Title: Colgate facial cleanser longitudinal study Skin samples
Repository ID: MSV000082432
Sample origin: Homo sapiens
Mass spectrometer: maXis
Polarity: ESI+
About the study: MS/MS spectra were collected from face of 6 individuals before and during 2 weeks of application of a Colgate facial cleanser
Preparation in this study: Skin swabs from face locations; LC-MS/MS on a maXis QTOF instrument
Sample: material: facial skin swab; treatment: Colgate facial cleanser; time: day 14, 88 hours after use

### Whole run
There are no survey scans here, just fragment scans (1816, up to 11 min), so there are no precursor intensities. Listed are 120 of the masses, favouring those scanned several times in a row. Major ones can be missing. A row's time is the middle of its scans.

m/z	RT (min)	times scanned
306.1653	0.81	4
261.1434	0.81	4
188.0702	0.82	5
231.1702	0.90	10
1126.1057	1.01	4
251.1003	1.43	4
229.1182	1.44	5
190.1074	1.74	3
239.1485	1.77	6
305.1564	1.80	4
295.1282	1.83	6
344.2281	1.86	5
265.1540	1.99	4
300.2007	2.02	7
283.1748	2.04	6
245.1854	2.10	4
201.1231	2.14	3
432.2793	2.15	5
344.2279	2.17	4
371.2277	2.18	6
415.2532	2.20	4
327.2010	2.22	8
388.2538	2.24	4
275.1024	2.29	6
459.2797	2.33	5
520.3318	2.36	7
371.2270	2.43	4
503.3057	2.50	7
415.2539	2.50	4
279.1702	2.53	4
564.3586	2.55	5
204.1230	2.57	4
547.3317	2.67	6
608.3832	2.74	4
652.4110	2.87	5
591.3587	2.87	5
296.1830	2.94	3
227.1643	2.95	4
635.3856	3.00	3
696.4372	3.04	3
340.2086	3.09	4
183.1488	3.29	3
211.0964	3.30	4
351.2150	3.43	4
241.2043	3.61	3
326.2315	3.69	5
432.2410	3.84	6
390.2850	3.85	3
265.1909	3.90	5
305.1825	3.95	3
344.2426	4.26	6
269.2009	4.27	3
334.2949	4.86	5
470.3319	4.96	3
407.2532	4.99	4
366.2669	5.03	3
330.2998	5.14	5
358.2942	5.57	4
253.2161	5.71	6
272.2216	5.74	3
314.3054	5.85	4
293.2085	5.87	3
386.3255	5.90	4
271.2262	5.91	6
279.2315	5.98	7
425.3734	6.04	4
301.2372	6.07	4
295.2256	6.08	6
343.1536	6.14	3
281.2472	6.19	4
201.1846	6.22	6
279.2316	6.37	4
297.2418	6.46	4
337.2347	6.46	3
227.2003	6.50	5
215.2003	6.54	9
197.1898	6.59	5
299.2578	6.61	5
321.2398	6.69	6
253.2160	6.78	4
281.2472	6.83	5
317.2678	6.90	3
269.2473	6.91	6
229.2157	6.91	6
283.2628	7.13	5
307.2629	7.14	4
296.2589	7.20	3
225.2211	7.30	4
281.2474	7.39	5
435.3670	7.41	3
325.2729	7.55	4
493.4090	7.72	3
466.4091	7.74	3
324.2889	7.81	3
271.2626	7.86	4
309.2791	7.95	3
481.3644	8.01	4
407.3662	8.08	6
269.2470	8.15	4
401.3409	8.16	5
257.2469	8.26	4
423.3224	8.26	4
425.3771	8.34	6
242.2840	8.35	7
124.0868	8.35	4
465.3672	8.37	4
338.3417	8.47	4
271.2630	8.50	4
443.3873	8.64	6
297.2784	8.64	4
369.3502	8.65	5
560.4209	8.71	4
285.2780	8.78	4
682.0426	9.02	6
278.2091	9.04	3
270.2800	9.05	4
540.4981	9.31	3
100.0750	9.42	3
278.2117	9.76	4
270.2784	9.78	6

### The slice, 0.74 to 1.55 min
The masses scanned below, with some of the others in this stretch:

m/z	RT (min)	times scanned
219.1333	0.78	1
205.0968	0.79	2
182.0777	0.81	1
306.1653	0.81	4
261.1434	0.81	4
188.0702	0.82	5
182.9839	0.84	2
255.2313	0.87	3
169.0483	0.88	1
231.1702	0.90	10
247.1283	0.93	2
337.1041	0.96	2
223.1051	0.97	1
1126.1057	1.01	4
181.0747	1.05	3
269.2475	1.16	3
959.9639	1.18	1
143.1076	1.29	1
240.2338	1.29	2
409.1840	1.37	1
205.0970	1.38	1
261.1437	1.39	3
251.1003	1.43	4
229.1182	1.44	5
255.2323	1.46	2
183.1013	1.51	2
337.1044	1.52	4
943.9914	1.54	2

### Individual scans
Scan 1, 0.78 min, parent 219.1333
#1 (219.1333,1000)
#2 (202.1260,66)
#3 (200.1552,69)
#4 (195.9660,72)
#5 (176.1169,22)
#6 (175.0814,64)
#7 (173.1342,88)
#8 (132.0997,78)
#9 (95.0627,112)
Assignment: Composition C9H19N2O4+; not identified further. A better scan would help confirm this.

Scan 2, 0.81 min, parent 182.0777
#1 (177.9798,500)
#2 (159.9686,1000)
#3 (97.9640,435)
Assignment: Reads as inorganic or metal-containing ion. A better scan would help confirm this. Confidence 0.68.

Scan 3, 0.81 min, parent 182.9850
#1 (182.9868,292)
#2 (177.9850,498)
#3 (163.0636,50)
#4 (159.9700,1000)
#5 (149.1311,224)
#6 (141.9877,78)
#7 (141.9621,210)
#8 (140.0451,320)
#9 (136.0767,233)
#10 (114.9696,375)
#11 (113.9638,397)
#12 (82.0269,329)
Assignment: Reads as inorganic or metal-containing ion. A better scan would help confirm this. Confidence 0.75.

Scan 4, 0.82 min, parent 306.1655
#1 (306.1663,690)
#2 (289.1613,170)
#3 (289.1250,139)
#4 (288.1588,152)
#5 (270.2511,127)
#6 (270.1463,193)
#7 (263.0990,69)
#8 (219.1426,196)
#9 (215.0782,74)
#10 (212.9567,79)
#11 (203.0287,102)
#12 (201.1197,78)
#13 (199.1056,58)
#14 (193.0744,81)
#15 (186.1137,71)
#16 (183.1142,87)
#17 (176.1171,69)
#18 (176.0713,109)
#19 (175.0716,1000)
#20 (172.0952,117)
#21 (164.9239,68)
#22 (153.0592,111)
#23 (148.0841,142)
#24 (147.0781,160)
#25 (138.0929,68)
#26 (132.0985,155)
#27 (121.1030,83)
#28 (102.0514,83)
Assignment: Ion C12H24N3O6+, likely [M+H]+ of C12H23N3O6; structure open. A better scan would help confirm this. Confidence 0.93.
Peak formulas, by exact mass:
  m/z 172.0952 C8H14NO3+
  m/z 175.0716 C6H11N2O4+
  m/z 176.0713 C10H10NO2+
  m/z 176.1171 C10H14N3+
  m/z 270.1463 C12H20N3O4+ (loss of 2 H2O)
  m/z 306.1663 C12H24N3O6+ precursor

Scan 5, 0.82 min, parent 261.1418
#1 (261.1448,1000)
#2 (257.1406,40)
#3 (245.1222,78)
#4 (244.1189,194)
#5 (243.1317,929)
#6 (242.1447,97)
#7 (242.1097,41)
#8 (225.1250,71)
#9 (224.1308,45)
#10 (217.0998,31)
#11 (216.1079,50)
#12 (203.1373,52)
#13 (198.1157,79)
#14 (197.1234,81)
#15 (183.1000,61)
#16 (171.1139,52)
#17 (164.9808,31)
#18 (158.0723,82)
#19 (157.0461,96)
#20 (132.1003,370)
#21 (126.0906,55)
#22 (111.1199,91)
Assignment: Tentatively gamma-Glutamylleucine, CC(C)CC(NC(=O)CCC(N)C(=O)O)C(=O)O or a related isomer (C11H20N2O5, [M+H]+). A better scan would help confirm this. Confidence 0.69.
Structure candidates for C11H20N2O5 [M+H]+, most likely first:
  0.38 gamma-Glutamylleucine, CC(C)CC(NC(=O)CCC(N)C(=O)O)C(=O)O
  0.06 2-[[(4S)-4-amino-4-carboxybutanoyl]amino]hexanoic acid, CCCCC(NC(=O)CCC(N)C(=O)O)C(=O)O
  0.04 gamma-Glu-Ile, CCC(C)C(NC(=O)CCC(N)C(=O)O)C(=O)O
  0.03 Glu-Leu, CC(C)CC(NC(=O)C(N)CCC(=O)O)C(=O)O
  0.49 none of these
Peak formulas, by exact mass:
  m/z 126.0906 C7H12NO+
  m/z 171.1139 C8H15N2O2+ (loss of C3H6O3)
  m/z 183.1000 C10H15O3+ (loss of CH6N2O2)
  m/z 203.1373 C9H19N2O3+ (loss of C2H2O2)
  m/z 243.1317 C11H19N2O4+ (loss of H2O)
  m/z 244.1189 C11H18NO5+ (loss of NH3)
  m/z 261.1448 C11H21N2O5+ precursor

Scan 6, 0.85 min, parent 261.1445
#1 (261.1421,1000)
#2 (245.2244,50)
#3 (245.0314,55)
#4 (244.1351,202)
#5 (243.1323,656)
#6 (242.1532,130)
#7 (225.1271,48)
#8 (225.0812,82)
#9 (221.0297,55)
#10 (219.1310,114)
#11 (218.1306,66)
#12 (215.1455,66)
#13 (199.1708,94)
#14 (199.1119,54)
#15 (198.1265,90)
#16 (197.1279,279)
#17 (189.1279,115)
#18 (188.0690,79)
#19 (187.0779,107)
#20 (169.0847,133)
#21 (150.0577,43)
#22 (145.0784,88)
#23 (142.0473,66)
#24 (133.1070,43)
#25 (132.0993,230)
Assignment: Ion C11H21N2O5+, likely [M+H]+ of C11H20N2O5; structure open.

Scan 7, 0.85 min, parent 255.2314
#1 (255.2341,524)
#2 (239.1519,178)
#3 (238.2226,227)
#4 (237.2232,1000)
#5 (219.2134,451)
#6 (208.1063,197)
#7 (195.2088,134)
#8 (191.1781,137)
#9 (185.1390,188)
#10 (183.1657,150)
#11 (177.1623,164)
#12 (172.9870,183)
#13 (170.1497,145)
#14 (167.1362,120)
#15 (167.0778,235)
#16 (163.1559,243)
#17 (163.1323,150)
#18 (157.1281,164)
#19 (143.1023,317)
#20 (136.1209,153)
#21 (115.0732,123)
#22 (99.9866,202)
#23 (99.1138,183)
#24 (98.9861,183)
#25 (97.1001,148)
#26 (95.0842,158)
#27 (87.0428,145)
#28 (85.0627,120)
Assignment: Small ions: 97.1001 C7H13+, 87.0428 C4H7O2+. No confident formula. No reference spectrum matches.

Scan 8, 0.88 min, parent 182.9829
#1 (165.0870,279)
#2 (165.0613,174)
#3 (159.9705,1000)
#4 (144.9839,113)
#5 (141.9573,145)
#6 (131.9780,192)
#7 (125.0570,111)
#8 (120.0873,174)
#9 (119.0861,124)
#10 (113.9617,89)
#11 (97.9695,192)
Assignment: Reads as inorganic or metal-containing ion. Confidence 0.80.

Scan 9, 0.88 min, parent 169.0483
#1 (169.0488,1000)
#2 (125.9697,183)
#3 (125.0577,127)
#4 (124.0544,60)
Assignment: Ion formula probably C8H9O4+. A better scan would help confirm this.

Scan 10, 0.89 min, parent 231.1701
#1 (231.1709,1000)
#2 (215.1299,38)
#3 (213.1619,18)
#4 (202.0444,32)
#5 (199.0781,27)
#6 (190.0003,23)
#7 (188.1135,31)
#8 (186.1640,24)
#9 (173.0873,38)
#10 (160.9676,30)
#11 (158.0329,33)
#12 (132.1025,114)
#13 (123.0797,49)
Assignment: Ion formula probably C11H23N2O3+.

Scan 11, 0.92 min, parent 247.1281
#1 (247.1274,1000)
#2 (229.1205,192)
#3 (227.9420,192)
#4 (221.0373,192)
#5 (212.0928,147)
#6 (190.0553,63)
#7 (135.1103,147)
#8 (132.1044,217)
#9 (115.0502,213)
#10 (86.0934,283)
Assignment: Ion formula probably C10H19N2O5+.

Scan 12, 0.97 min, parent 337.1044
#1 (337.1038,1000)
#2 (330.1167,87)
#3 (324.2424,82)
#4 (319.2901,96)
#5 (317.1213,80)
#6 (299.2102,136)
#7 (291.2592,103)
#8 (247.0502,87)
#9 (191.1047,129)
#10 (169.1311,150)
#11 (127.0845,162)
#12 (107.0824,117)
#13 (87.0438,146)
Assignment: Ion formula probably C18H18NaO5+. Another ion of the same compound would help confirm this.

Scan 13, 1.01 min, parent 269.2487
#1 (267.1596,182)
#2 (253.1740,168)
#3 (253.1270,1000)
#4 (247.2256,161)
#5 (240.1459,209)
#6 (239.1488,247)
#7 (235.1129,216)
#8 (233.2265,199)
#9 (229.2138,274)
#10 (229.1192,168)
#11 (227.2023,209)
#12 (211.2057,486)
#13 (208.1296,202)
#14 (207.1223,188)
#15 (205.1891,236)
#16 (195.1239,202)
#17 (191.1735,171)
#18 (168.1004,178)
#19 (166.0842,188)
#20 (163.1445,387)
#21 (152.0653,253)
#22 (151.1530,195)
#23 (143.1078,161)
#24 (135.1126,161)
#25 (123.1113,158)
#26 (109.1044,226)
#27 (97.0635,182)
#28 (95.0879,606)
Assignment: Ion formula probably C17H33O2+. A better scan would help confirm this. Some main peaks are unassigned, so the spectrum may be mixed.

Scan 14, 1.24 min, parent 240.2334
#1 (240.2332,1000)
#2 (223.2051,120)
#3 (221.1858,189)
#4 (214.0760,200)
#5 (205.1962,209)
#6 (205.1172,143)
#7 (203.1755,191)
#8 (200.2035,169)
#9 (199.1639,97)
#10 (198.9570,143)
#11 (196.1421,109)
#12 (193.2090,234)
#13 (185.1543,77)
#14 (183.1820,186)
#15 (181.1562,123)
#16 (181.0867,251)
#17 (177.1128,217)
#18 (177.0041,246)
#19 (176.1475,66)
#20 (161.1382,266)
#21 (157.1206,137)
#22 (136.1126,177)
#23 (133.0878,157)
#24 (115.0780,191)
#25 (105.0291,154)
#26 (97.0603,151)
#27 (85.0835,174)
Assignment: Ion formula probably C15H30NO+. A better scan would help confirm this. Some main peaks are unassigned, so the spectrum may be mixed.

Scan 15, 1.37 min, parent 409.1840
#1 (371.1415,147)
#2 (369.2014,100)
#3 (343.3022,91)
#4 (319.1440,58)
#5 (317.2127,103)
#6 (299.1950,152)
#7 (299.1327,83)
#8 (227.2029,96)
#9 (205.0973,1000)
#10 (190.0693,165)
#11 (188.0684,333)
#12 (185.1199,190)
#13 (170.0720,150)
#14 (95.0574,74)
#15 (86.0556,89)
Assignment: Ion formula probably C22H25N4O4+. A better scan would help confirm this. Confidence 0.72.
Peak formulas, by exact mass:
  m/z 170.0720 C10H8N3+
  m/z 205.0973 C11H13N2O2+
  m/z 319.1440 C20H19N2O2+ (loss of C2H6N2O2)

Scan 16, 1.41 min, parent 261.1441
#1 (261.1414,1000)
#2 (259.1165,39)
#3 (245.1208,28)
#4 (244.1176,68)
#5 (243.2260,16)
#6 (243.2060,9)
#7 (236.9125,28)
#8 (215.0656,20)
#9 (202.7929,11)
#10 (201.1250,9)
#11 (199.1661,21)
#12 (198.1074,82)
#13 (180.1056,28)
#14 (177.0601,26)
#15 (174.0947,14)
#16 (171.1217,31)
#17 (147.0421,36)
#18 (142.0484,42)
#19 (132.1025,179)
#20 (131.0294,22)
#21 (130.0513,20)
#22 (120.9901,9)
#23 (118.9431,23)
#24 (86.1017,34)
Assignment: Losses from the precursor: NH3 to 244.1176, C5H7NO3 to 132.1025. Small ions: 132.1025 C6H14NO2+. No confident formula. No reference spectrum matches.

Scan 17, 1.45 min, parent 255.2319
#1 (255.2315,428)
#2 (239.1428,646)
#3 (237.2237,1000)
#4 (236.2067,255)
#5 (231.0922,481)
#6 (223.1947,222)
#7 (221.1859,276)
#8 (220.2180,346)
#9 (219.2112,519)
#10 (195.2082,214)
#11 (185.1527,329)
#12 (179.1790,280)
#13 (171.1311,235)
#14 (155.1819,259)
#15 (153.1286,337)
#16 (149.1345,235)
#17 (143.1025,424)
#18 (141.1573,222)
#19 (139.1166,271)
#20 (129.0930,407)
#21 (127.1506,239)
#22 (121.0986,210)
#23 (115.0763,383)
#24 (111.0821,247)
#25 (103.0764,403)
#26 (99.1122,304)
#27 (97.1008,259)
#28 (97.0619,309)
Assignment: Composition C16H31O2+; not identified further. Some main peaks are unassigned, so the spectrum may be mixed.

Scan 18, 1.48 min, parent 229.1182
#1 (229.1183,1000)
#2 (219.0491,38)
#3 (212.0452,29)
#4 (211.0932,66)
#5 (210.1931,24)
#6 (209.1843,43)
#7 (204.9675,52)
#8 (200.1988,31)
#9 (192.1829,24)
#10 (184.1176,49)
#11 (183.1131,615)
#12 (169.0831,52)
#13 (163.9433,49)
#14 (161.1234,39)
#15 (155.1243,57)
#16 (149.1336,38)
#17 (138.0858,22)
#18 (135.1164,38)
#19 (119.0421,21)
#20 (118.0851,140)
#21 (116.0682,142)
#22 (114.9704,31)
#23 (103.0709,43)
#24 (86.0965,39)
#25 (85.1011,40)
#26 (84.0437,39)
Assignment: Likely Pyroglutamylvaline, CC(C)C(NC(=O)C1CCC(=O)N1)C(=O)O or a close isomer (C10H16N2O4, [M+H]+). Confidence 0.75.
Structure candidates for C10H16N2O4 [M+H]+, most likely first:
  0.43 Pyroglutamylvaline, CC(C)C(NC(=O)C1CCC(=O)N1)C(=O)O
  0.57 none of these
Peak formulas, by exact mass:
  m/z 84.0437 C4H6NO+
  m/z 85.1011 C6H13+
  m/z 86.0965 C5H12N+
  m/z 118.0851 C5H12NO2+
  m/z 183.1131 C9H15N2O2+ (loss of CH2O2)
  m/z 229.1183 C10H17N2O4+ precursor

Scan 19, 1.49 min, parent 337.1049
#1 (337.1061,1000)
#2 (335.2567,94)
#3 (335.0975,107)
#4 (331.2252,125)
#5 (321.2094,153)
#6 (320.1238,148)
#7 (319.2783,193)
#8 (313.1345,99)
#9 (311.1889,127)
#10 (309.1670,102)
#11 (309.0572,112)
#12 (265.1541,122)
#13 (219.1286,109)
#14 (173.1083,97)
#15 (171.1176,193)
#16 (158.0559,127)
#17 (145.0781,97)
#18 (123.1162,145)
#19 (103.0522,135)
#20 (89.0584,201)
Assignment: Ion formula probably C18H18NaO5+. Another ion of the same compound would help confirm this.

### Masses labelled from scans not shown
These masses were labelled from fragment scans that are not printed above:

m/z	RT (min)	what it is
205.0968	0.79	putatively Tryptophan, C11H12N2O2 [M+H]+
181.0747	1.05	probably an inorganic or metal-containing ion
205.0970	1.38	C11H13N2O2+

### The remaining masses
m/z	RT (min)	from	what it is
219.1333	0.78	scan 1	probably C9H19N2O4+
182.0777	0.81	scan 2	probably an inorganic or metal-containing ion
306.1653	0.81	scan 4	probably C12H23N3O6 [M+H]+
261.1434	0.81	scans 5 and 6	tentatively gamma-Glutamylleucine or an isomer, C11H20N2O5 [M+H]+
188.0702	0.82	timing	probably [M+H-NH3]+ of the molecule that gives 205.0968 (putatively Tryptophan)
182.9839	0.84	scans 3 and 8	probably an inorganic or metal-containing ion
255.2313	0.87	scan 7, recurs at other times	unlabelled (perhaps background, or a peak's tail)
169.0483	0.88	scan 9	tentatively C8H9O4+
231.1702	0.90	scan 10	tentatively C11H23N2O3+
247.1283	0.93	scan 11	tentatively C10H19N2O5+
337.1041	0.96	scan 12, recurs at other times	tentatively C18H18NaO5+ (perhaps background, or a peak's tail)
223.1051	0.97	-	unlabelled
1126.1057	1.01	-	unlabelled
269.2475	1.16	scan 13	tentatively C17H33O2+ (the spectrum may be mixed)
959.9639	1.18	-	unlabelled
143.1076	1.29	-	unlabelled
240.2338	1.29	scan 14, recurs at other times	tentatively C15H30NO+ (the spectrum may be mixed) (perhaps background, or a peak's tail)
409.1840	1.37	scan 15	tentatively C22H25N4O4+
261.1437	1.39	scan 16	unlabelled
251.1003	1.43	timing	probably [M+Na]+ of the molecule that gives 229.1182 (likely Pyroglutamylvaline or an isomer)
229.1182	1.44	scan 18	likely Pyroglutamylvaline or an isomer, C10H16N2O4 [M+H]+
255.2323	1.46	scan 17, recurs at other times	probably C16H31O2+ (the spectrum may be mixed) (perhaps background, or a peak's tail)
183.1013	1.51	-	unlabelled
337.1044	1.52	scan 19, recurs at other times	tentatively C18H18NaO5+ (perhaps background, or a peak's tail)
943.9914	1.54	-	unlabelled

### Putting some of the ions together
- At 0.79 min, 2 masses probably come from one molecule, putatively Tryptophan (C11H12N2O2): 205.0968 [M+H]+ and 188.0702 [M+H-NH3]+.
- At 1.44 min, 2 masses probably come from one molecule, likely Pyroglutamylvaline or an isomer (C10H16N2O4): 229.1182 [M+H]+ and 251.1003 [M+Na]+.